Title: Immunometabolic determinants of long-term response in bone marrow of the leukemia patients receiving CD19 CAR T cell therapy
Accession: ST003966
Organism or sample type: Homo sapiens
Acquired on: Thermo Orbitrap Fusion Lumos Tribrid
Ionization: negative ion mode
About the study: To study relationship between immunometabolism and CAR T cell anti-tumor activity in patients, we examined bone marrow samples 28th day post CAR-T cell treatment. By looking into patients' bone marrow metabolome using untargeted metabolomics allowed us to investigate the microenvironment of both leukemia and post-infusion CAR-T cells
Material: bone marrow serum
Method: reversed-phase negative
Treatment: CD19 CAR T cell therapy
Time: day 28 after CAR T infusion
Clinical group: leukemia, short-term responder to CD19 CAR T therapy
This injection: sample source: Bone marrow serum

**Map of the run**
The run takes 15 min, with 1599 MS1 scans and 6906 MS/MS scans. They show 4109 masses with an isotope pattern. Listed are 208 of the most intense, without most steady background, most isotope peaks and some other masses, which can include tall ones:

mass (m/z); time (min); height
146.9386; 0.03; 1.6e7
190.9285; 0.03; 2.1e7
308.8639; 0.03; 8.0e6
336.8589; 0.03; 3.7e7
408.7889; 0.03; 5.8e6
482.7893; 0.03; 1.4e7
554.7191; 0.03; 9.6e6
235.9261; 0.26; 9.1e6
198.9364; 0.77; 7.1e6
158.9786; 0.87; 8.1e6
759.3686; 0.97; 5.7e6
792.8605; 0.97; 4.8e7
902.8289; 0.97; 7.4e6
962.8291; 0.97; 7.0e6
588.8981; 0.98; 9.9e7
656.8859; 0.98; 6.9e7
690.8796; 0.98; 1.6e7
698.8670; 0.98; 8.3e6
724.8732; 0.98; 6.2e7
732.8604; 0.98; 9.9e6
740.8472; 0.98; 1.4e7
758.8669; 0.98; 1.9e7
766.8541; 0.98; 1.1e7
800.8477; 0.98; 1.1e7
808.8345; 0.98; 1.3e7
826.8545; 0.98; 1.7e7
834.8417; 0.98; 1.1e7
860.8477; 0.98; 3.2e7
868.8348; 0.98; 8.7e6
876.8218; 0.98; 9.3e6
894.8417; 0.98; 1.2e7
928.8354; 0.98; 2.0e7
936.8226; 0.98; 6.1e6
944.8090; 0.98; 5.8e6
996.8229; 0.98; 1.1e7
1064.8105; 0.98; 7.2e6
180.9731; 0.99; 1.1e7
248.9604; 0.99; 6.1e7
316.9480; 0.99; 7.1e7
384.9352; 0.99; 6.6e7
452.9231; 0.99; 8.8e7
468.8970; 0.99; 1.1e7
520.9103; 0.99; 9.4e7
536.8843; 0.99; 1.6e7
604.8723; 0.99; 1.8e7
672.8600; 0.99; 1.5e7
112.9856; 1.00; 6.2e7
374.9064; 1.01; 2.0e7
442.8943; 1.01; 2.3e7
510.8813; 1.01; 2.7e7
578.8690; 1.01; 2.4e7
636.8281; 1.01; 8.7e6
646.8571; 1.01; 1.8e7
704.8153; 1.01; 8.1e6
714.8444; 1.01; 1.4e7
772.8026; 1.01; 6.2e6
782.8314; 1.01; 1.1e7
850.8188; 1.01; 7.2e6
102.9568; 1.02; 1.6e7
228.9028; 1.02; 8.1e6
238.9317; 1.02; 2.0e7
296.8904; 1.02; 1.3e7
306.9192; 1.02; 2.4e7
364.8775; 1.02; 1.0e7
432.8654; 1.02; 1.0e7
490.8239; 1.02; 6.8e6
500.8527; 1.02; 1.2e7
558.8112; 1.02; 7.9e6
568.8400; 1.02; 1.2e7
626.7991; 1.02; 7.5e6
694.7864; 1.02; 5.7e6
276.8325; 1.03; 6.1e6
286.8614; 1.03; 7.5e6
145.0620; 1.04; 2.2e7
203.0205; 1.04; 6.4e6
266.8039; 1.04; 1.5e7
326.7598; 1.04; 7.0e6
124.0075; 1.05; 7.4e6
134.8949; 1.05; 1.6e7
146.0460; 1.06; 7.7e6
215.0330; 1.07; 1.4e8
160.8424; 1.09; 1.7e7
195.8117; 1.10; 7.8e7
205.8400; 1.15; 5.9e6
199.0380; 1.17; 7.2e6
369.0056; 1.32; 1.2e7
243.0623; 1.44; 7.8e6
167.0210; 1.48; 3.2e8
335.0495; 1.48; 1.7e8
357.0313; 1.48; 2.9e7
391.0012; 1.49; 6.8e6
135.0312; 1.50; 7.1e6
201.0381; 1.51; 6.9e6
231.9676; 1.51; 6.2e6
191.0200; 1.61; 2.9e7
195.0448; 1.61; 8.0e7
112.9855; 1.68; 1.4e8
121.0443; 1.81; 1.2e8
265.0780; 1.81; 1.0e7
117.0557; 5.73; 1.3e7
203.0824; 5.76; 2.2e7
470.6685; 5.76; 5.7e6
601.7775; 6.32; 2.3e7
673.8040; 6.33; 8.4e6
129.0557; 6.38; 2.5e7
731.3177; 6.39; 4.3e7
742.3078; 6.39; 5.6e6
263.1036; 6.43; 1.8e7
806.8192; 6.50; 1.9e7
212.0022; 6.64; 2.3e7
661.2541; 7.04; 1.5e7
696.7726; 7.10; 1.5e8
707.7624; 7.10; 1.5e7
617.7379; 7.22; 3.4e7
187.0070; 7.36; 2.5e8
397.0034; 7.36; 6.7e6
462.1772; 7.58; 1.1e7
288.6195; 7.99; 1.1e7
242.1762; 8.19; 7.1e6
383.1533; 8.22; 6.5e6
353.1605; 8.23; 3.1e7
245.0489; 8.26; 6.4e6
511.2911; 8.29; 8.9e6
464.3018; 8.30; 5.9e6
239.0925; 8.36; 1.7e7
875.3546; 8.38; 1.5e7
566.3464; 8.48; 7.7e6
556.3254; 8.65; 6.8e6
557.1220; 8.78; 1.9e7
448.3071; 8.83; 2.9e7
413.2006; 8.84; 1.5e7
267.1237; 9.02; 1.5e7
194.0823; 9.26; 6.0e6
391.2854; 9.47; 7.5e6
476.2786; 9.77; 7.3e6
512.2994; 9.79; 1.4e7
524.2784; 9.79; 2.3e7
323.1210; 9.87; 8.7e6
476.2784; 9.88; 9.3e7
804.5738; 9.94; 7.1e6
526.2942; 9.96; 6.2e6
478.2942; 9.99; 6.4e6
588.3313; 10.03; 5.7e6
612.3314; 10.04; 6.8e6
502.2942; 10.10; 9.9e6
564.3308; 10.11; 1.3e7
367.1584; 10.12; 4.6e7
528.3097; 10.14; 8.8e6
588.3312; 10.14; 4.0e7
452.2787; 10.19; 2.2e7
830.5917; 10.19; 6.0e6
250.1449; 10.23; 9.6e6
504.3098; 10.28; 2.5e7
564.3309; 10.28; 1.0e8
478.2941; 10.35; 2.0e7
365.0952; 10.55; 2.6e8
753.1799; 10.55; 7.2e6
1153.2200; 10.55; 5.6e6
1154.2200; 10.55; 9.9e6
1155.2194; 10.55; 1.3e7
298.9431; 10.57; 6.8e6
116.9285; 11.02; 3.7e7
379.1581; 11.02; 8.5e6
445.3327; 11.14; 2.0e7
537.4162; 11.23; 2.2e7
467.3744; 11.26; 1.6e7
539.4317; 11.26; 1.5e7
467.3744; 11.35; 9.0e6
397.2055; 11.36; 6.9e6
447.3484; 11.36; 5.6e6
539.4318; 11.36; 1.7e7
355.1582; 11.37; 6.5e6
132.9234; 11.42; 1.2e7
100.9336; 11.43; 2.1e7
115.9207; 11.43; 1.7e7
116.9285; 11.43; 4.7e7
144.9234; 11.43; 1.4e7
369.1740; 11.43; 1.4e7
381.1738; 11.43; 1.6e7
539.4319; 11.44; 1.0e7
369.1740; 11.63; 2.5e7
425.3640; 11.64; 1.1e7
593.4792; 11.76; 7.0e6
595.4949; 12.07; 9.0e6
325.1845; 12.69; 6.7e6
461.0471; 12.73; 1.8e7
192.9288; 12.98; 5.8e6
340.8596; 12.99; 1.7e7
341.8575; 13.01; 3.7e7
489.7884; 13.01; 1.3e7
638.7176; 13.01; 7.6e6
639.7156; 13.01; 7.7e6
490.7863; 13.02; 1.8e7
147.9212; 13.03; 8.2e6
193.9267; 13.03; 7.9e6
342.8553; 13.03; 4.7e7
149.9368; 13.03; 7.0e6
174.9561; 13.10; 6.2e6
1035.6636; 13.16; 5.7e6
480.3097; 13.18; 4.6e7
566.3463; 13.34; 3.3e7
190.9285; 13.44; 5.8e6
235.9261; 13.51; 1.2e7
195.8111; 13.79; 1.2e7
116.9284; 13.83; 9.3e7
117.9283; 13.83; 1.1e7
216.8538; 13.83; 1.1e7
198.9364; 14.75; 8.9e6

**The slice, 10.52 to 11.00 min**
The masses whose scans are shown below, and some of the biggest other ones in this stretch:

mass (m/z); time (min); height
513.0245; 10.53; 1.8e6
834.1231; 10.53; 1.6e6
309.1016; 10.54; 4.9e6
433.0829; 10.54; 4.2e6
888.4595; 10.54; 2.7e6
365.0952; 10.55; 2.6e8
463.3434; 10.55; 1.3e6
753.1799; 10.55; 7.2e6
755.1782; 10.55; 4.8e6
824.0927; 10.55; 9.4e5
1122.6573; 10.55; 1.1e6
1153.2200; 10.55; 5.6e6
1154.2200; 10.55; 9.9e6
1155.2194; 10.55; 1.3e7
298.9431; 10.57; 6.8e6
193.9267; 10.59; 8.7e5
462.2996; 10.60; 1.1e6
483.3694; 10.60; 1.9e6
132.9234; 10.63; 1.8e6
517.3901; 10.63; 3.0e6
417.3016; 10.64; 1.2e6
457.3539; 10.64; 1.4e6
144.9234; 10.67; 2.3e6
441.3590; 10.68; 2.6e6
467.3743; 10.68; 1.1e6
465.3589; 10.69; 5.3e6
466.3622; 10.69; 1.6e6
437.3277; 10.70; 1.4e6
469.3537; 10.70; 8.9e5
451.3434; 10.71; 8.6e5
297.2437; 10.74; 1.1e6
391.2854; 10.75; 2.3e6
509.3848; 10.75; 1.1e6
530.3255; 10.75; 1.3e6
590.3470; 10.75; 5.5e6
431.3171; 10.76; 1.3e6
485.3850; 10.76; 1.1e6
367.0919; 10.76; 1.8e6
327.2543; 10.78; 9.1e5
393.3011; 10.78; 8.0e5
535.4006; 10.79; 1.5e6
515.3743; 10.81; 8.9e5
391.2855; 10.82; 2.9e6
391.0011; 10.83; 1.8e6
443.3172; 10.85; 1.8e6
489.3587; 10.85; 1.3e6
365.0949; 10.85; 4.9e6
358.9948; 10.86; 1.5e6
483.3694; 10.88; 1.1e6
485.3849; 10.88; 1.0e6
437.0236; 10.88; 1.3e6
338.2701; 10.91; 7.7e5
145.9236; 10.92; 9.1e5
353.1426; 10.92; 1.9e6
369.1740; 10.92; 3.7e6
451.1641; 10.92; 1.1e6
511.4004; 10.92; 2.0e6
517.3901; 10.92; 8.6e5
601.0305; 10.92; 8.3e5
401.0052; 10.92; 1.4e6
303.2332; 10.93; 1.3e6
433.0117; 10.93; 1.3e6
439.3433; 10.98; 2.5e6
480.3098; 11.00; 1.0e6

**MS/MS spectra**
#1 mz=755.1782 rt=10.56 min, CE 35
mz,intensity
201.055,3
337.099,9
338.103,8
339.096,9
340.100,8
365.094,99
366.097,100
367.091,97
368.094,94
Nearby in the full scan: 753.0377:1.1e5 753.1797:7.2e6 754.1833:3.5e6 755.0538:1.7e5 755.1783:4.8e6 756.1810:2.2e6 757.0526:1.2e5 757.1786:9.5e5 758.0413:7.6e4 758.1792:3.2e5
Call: Unknown.

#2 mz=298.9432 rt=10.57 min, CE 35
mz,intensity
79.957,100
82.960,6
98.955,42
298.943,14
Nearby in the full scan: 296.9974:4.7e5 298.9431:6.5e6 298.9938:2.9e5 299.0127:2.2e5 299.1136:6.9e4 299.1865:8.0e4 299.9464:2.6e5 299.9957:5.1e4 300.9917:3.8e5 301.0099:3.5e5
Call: Likely inorganic or metal-containing ion.

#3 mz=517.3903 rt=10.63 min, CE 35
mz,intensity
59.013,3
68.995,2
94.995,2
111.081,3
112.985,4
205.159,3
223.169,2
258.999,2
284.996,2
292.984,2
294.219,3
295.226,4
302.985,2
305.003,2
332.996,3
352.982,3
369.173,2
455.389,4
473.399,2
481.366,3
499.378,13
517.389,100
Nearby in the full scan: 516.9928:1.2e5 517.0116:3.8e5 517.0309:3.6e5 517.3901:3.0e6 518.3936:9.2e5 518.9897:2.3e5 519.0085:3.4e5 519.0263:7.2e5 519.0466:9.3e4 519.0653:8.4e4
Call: The ion is C32H53O5-.

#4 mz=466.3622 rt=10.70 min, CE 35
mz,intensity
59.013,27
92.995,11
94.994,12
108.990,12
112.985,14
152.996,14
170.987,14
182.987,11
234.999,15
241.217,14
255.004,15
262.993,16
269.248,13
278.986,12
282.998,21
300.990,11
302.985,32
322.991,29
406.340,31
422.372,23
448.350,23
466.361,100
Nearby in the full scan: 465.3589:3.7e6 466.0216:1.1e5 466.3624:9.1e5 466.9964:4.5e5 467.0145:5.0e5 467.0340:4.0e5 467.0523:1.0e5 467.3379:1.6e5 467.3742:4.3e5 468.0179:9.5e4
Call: Losses from the precursor: H2O to 448.350. The spectrum may be mixed.

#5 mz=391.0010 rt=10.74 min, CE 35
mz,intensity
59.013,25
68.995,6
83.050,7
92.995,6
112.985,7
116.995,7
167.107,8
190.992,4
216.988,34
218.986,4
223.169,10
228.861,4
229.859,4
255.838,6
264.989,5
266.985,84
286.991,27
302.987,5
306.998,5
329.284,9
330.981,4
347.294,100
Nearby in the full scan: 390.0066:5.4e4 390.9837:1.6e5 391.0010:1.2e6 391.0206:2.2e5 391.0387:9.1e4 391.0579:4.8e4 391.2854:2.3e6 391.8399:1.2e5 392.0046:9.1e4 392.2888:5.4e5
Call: Unknown. The spectrum may be mixed.

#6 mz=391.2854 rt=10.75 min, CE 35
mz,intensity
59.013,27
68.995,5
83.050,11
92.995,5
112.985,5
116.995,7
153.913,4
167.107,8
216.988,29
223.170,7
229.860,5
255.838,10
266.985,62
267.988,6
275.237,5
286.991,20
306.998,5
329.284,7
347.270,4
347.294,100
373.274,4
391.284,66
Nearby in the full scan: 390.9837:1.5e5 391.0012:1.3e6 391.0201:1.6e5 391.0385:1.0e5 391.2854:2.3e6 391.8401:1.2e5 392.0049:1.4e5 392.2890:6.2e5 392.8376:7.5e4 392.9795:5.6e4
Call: Ion formula probably C24H39O4-.
Assigned peaks: 391.284: C24H39O4- (precursor) | 373.274: C24H37O3- loss of H2O | 347.294: C23H39O2- loss of CO2 | 275.237: C19H31O- loss of C5H8O3 | 223.170: C14H23O2- loss of C10H16O2 | 167.107: C10H15O2- | 83.050: C5H7O- | 59.013: C2H3O2-

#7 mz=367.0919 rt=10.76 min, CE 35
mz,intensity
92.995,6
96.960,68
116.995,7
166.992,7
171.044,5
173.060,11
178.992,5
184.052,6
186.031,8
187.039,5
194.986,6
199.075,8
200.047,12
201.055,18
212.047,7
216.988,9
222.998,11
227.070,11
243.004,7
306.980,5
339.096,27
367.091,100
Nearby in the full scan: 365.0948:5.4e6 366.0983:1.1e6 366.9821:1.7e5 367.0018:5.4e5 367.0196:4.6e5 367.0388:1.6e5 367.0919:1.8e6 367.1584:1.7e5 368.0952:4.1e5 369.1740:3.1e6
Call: Ion formula probably C22H18ClO3-. What was isolated is the M+2 isotope of that ion.

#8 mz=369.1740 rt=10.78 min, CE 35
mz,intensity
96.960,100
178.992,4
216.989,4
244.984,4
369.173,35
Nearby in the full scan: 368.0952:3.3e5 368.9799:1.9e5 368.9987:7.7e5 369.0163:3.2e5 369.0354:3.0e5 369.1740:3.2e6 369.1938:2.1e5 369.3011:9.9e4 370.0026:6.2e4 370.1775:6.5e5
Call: Tentatively epiandrosterone sulfate, CC12CCC3C(CCC4CC(OS(=O)(=O)O)CCC43C)C1CCC2=O (C19H30O5S, [M-H]-). A better scan would help confirm this.
Assigned peaks: 369.173: C19H29O5S- (precursor) | 96.960: HO4S-
Chance of each structure for C19H30O5S [M-H]-: epiandrosterone sulfate, CC12CCC3C(CCC4CC(OS(=O)(=O)O)CCC43C)C1CCC2=O: 60% | 4-androsten-3beta,17beta-diol 17-sulfate, CC12CCC(O)C=C1CCC1C2CCC2(C)C(OS(=O)(=O)O)CCC12: 6% | CC12CCCCC1=CCC1C2CCC2(C(O)OS(=O)(=O)O)CCCC12: 5% | something else: 29%

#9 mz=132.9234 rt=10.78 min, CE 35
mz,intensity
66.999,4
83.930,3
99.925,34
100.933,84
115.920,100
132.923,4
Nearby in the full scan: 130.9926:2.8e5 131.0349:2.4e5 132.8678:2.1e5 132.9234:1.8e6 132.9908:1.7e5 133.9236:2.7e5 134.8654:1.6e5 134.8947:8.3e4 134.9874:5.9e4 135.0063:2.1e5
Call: Likely inorganic or metal-containing ion.

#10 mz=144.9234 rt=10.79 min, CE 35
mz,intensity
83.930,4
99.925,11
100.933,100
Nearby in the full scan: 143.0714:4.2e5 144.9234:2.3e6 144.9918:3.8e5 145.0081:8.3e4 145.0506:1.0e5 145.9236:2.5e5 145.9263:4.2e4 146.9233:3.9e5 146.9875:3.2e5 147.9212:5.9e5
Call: Likely inorganic or metal-containing ion.

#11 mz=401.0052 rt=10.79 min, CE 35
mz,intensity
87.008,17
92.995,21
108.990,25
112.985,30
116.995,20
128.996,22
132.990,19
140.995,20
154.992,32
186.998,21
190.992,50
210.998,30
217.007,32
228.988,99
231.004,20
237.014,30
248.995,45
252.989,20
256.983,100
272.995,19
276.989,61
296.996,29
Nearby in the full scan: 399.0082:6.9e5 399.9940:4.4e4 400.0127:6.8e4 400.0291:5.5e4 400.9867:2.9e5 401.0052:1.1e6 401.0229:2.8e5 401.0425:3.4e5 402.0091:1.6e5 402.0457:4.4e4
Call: No annotation.

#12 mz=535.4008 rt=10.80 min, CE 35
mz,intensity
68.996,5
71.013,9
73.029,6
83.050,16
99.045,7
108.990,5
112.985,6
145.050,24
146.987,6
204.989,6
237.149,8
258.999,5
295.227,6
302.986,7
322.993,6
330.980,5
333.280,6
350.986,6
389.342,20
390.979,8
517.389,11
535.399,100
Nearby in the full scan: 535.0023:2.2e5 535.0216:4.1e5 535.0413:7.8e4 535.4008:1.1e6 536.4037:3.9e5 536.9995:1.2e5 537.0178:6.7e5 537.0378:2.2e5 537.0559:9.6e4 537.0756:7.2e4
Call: Likely formula C32H56O6 ([M-H]-, ion C32H55O6-).

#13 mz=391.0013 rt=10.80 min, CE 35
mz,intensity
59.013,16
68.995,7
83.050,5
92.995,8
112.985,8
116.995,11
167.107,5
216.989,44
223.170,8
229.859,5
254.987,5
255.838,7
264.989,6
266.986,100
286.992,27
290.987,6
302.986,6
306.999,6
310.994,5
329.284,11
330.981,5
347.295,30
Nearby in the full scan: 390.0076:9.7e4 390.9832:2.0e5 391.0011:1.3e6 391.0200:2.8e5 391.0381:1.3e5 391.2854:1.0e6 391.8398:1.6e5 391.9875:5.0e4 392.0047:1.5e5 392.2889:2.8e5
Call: Unassigned. The spectrum may be mixed.

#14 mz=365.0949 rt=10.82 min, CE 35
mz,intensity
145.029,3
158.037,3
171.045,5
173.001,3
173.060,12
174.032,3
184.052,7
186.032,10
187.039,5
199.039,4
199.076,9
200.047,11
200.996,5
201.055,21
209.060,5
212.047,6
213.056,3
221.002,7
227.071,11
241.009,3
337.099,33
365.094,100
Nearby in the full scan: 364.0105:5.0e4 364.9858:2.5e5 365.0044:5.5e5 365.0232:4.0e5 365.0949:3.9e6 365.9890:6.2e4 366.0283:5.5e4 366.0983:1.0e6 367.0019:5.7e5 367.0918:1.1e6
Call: The ion is C22H18ClO3-.
Assigned peaks: 365.094: C22H18ClO3- (precursor) | 227.071: C14H11O3- loss of C8H7Cl | 213.056: C13H9O3- loss of C9H9Cl | 212.047: C13H8O3-• | 209.060: C14H9O2- loss of C8H9ClO | 201.055: C12H9O3- loss of C10H9Cl | 200.047: C12H8O3-• | 199.076: C13H11O2- loss of C9H7ClO | 199.039: C12H7O3- loss of C10H11Cl | 187.039: C11H7O3- loss of C11H11Cl | 186.032: C11H6O3-• | 184.052: C12H8O2-• | 173.060: C11H9O2- loss of C11H9ClO | 171.045: C11H7O2- loss of C11H11ClO | 158.037: C10H6O2-• | 145.029: C9H5O2-

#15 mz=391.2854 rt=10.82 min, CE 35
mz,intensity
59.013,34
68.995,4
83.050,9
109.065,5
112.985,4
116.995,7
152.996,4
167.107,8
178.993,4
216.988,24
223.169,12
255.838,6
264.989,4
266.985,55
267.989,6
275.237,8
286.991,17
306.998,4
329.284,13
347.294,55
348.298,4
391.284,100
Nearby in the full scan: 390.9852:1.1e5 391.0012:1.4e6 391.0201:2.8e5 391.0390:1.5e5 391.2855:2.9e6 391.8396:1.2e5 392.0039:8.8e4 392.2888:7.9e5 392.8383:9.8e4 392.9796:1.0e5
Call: Ion formula probably C24H39O4-.
Assigned peaks: 391.284: C24H39O4- (precursor) | 347.294: C23H39O2- loss of CO2 | 329.284: C23H37O- loss of CH2O3 | 275.237: C19H31O- loss of C5H8O3 | 223.169: C14H23O2- loss of C10H16O2 | 167.107: C10H15O2- | 109.065: C7H9O- | 83.050: C5H7O- | 59.013: C2H3O2-

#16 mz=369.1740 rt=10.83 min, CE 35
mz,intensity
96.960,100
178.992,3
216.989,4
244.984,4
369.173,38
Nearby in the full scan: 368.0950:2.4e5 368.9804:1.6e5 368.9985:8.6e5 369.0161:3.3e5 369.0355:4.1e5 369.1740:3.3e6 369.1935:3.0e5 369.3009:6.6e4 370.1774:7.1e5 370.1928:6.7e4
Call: Tentatively epiandrosterone sulfate, CC12CCC3C(CCC4CC(OS(=O)(=O)O)CCC43C)C1CCC2=O (C19H30O5S, [M-H]-). Likely class: Steroids and steroid derivatives. A better scan would help confirm this.
Assigned peaks: 369.173: C19H29O5S- (precursor) | 96.960: HO4S-
Chance of each structure for C19H30O5S [M-H]-: epiandrosterone sulfate, CC12CCC3C(CCC4CC(OS(=O)(=O)O)CCC43C)C1CCC2=O: 60% | 4-androsten-3beta,17beta-diol 17-sulfate, CC12CCC(O)C=C1CCC1C2CCC2(C)C(OS(=O)(=O)O)CCC12: 6% | CC12CCCCC1=CCC1C2CCC2(C(O)OS(=O)(=O)O)CCCC12: 5% | something else: 29%

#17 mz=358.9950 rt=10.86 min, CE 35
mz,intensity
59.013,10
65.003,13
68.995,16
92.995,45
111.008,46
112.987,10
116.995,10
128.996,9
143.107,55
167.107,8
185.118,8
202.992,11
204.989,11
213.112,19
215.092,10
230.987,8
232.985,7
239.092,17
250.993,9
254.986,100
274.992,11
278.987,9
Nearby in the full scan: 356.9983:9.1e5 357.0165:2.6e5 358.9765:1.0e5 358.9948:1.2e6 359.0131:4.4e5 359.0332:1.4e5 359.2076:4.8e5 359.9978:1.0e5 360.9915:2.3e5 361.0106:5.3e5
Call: Likely metal adduct ion. A better scan would help confirm this. The spectrum may be mixed.

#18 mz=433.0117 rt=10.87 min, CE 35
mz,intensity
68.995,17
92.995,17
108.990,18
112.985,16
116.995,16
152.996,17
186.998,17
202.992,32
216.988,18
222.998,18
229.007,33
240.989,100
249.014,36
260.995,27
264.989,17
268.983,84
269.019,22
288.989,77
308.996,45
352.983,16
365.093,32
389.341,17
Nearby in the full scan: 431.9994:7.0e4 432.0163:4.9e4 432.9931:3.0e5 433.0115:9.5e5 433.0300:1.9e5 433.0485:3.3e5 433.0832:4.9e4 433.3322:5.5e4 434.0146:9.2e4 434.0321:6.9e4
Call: Likely metal adduct ion.

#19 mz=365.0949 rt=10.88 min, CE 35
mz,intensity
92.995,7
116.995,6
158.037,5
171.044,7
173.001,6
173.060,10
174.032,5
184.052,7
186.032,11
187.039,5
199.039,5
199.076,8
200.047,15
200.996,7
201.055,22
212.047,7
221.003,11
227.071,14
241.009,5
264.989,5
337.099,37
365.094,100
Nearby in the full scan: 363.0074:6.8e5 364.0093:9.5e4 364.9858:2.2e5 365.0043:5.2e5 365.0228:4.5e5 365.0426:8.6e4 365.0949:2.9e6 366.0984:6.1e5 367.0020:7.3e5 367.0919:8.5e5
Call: The ion is C22H18ClO3-.
Assigned peaks: 365.094: C22H18ClO3- (precursor) | 227.071: C14H11O3- loss of C8H7Cl | 212.047: C13H8O3-• | 201.055: C12H9O3- loss of C10H9Cl | 200.047: C12H8O3-• | 199.076: C13H11O2- loss of C9H7ClO | 199.039: C12H7O3- loss of C10H11Cl | 187.039: C11H7O3- loss of C11H11Cl | 186.032: C11H6O3-• | 184.052: C12H8O2-• | 174.032: C10H6O3-• | 173.060: C11H9O2- loss of C11H9ClO | 171.044: C11H7O2- loss of C11H11ClO | 158.037: C10H6O2-•

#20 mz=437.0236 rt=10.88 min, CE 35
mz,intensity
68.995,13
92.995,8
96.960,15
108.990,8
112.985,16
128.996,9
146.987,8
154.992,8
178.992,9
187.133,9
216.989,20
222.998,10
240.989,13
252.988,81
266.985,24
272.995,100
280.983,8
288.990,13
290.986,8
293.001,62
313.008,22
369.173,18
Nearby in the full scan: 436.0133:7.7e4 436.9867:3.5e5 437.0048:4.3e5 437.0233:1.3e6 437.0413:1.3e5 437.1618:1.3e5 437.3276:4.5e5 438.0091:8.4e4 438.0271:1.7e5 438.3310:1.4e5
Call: No annotation. The spectrum may be mixed.

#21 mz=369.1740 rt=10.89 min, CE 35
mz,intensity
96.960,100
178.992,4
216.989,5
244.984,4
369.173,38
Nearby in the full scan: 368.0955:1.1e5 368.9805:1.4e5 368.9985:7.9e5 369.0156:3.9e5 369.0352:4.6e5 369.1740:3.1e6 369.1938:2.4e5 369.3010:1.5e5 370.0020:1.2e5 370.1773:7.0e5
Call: Tentatively epiandrosterone sulfate, CC12CCC3C(CCC4CC(OS(=O)(=O)O)CCC43C)C1CCC2=O (C19H30O5S, [M-H]-). A better scan would help confirm this.
Assigned peaks: 369.173: C19H29O5S- (precursor) | 96.960: HO4S-
Chance of each structure for C19H30O5S [M-H]-: epiandrosterone sulfate, CC12CCC3C(CCC4CC(OS(=O)(=O)O)CCC43C)C1CCC2=O: 60% | 4-androsten-3beta,17beta-diol 17-sulfate, CC12CCC(O)C=C1CCC1C2CCC2(C)C(OS(=O)(=O)O)CCC12: 6% | CC12CCCCC1=CCC1C2CCC2(C(O)OS(=O)(=O)O)CCCC12: 5% | something else: 29%

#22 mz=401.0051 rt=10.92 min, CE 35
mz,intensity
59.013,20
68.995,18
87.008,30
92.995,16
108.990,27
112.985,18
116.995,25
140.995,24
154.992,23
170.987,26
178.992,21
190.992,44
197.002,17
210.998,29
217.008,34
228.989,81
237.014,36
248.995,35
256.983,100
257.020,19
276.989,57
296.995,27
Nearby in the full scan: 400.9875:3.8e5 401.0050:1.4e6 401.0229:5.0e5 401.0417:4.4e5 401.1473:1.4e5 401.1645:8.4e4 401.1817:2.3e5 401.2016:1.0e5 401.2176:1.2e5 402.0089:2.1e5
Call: Not annotated. The spectrum may be mixed.

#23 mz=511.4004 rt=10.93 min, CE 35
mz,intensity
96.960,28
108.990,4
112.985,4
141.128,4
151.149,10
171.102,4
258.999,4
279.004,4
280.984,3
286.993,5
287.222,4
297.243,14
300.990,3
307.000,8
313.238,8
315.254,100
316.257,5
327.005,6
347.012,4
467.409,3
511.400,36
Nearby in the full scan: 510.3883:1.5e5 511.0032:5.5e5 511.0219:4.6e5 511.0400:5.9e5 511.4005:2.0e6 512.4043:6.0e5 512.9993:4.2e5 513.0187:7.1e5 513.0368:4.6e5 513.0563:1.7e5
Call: Likely formula C30H56O6 ([M-H]-, ion C30H55O6-). The spectrum may be mixed.

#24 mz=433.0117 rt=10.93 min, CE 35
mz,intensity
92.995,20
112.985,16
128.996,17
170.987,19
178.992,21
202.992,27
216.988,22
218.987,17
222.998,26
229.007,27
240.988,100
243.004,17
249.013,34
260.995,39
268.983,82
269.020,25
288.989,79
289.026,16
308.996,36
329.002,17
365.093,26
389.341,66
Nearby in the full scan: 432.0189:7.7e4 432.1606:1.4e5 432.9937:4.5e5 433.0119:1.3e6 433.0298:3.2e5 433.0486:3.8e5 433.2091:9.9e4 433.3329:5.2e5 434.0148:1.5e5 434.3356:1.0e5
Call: Likely metal adduct ion. The spectrum may be mixed.

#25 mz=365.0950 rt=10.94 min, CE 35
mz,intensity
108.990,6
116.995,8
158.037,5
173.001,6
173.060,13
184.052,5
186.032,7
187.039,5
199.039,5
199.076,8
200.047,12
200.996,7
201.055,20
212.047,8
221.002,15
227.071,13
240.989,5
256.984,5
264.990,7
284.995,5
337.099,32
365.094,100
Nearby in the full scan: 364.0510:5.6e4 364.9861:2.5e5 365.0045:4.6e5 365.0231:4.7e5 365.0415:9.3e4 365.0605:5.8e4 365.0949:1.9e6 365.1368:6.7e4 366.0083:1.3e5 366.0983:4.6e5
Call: The ion is C22H18ClO3-.

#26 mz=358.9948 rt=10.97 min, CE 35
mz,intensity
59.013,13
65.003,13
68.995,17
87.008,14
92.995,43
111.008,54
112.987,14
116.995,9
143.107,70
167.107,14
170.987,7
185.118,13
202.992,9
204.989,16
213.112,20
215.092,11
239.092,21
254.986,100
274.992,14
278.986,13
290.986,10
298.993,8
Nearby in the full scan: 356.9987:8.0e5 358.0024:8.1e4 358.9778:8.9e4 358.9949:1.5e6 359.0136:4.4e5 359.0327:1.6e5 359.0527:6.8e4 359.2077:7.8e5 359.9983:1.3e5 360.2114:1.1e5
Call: Likely metal adduct ion. A better scan would help confirm this. The spectrum may be mixed.

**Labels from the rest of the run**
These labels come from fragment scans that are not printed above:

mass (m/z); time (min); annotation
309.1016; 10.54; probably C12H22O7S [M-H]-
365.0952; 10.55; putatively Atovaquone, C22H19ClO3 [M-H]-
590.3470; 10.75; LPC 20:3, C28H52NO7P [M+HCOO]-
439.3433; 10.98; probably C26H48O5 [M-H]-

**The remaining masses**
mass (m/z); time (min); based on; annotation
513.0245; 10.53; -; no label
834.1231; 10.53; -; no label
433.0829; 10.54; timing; probably [M-H+HCOONa]- of the molecule that gives 365.0952 (putatively Atovaquone)
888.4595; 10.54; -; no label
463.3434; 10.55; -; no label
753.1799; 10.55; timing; probably [2M+Na-2H]- of the molecule that gives 365.0952 (putatively Atovaquone)
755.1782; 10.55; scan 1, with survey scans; probably an isotope peak of 753.1799
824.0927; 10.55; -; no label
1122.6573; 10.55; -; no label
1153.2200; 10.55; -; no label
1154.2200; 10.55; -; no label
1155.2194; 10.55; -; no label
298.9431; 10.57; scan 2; probably an inorganic or metal-containing ion
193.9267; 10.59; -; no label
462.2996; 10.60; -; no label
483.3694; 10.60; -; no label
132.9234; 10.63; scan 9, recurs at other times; probably an inorganic or metal-containing ion (perhaps background, or a peak's tail)
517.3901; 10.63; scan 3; probably C32H53O5-
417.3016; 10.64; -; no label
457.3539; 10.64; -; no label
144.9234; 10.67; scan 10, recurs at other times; probably an inorganic or metal-containing ion (perhaps background, or a peak's tail)
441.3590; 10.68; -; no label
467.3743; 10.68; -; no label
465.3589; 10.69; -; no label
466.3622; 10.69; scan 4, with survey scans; probably an isotope peak of 465.3589
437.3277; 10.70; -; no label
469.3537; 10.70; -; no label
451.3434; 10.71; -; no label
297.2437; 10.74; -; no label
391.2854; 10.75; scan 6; tentatively C24H39O4-
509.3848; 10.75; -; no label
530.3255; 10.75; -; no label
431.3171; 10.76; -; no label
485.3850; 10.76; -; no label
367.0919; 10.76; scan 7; perhaps an isotope peak of C22H18ClO3-
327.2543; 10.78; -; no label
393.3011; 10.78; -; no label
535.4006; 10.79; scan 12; probably C32H56O6 [M-H]-
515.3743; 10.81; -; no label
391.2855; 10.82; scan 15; tentatively C24H39O4-
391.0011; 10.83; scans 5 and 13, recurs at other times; no label (perhaps background, or a peak's tail)
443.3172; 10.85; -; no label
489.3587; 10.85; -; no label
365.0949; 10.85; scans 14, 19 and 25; C22H18ClO3-
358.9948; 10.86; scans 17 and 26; probably a metal adduct ion
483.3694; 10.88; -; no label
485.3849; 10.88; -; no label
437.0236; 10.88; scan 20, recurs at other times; no label (perhaps background, or a peak's tail)
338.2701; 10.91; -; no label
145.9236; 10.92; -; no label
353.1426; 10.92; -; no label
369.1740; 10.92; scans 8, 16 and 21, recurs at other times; tentatively epiandrosterone sulfate, C19H30O5S [M-H]- (perhaps background, or a peak's tail)
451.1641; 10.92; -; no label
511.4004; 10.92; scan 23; probably C30H56O6 [M-H]- (the spectrum may be mixed)
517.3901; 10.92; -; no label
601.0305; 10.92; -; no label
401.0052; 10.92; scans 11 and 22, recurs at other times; no label (perhaps background, or a peak's tail)
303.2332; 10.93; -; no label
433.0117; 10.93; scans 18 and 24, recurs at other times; probably a metal adduct ion (perhaps background, or a peak's tail)
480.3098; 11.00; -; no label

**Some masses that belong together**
- At 10.55 min, 3 masses probably come from one molecule, putatively Atovaquone (C22H19ClO3): 365.0952 [M-H]-, 433.0829 [M-H+HCOONa]- and 753.1799 [2M+Na-2H]-.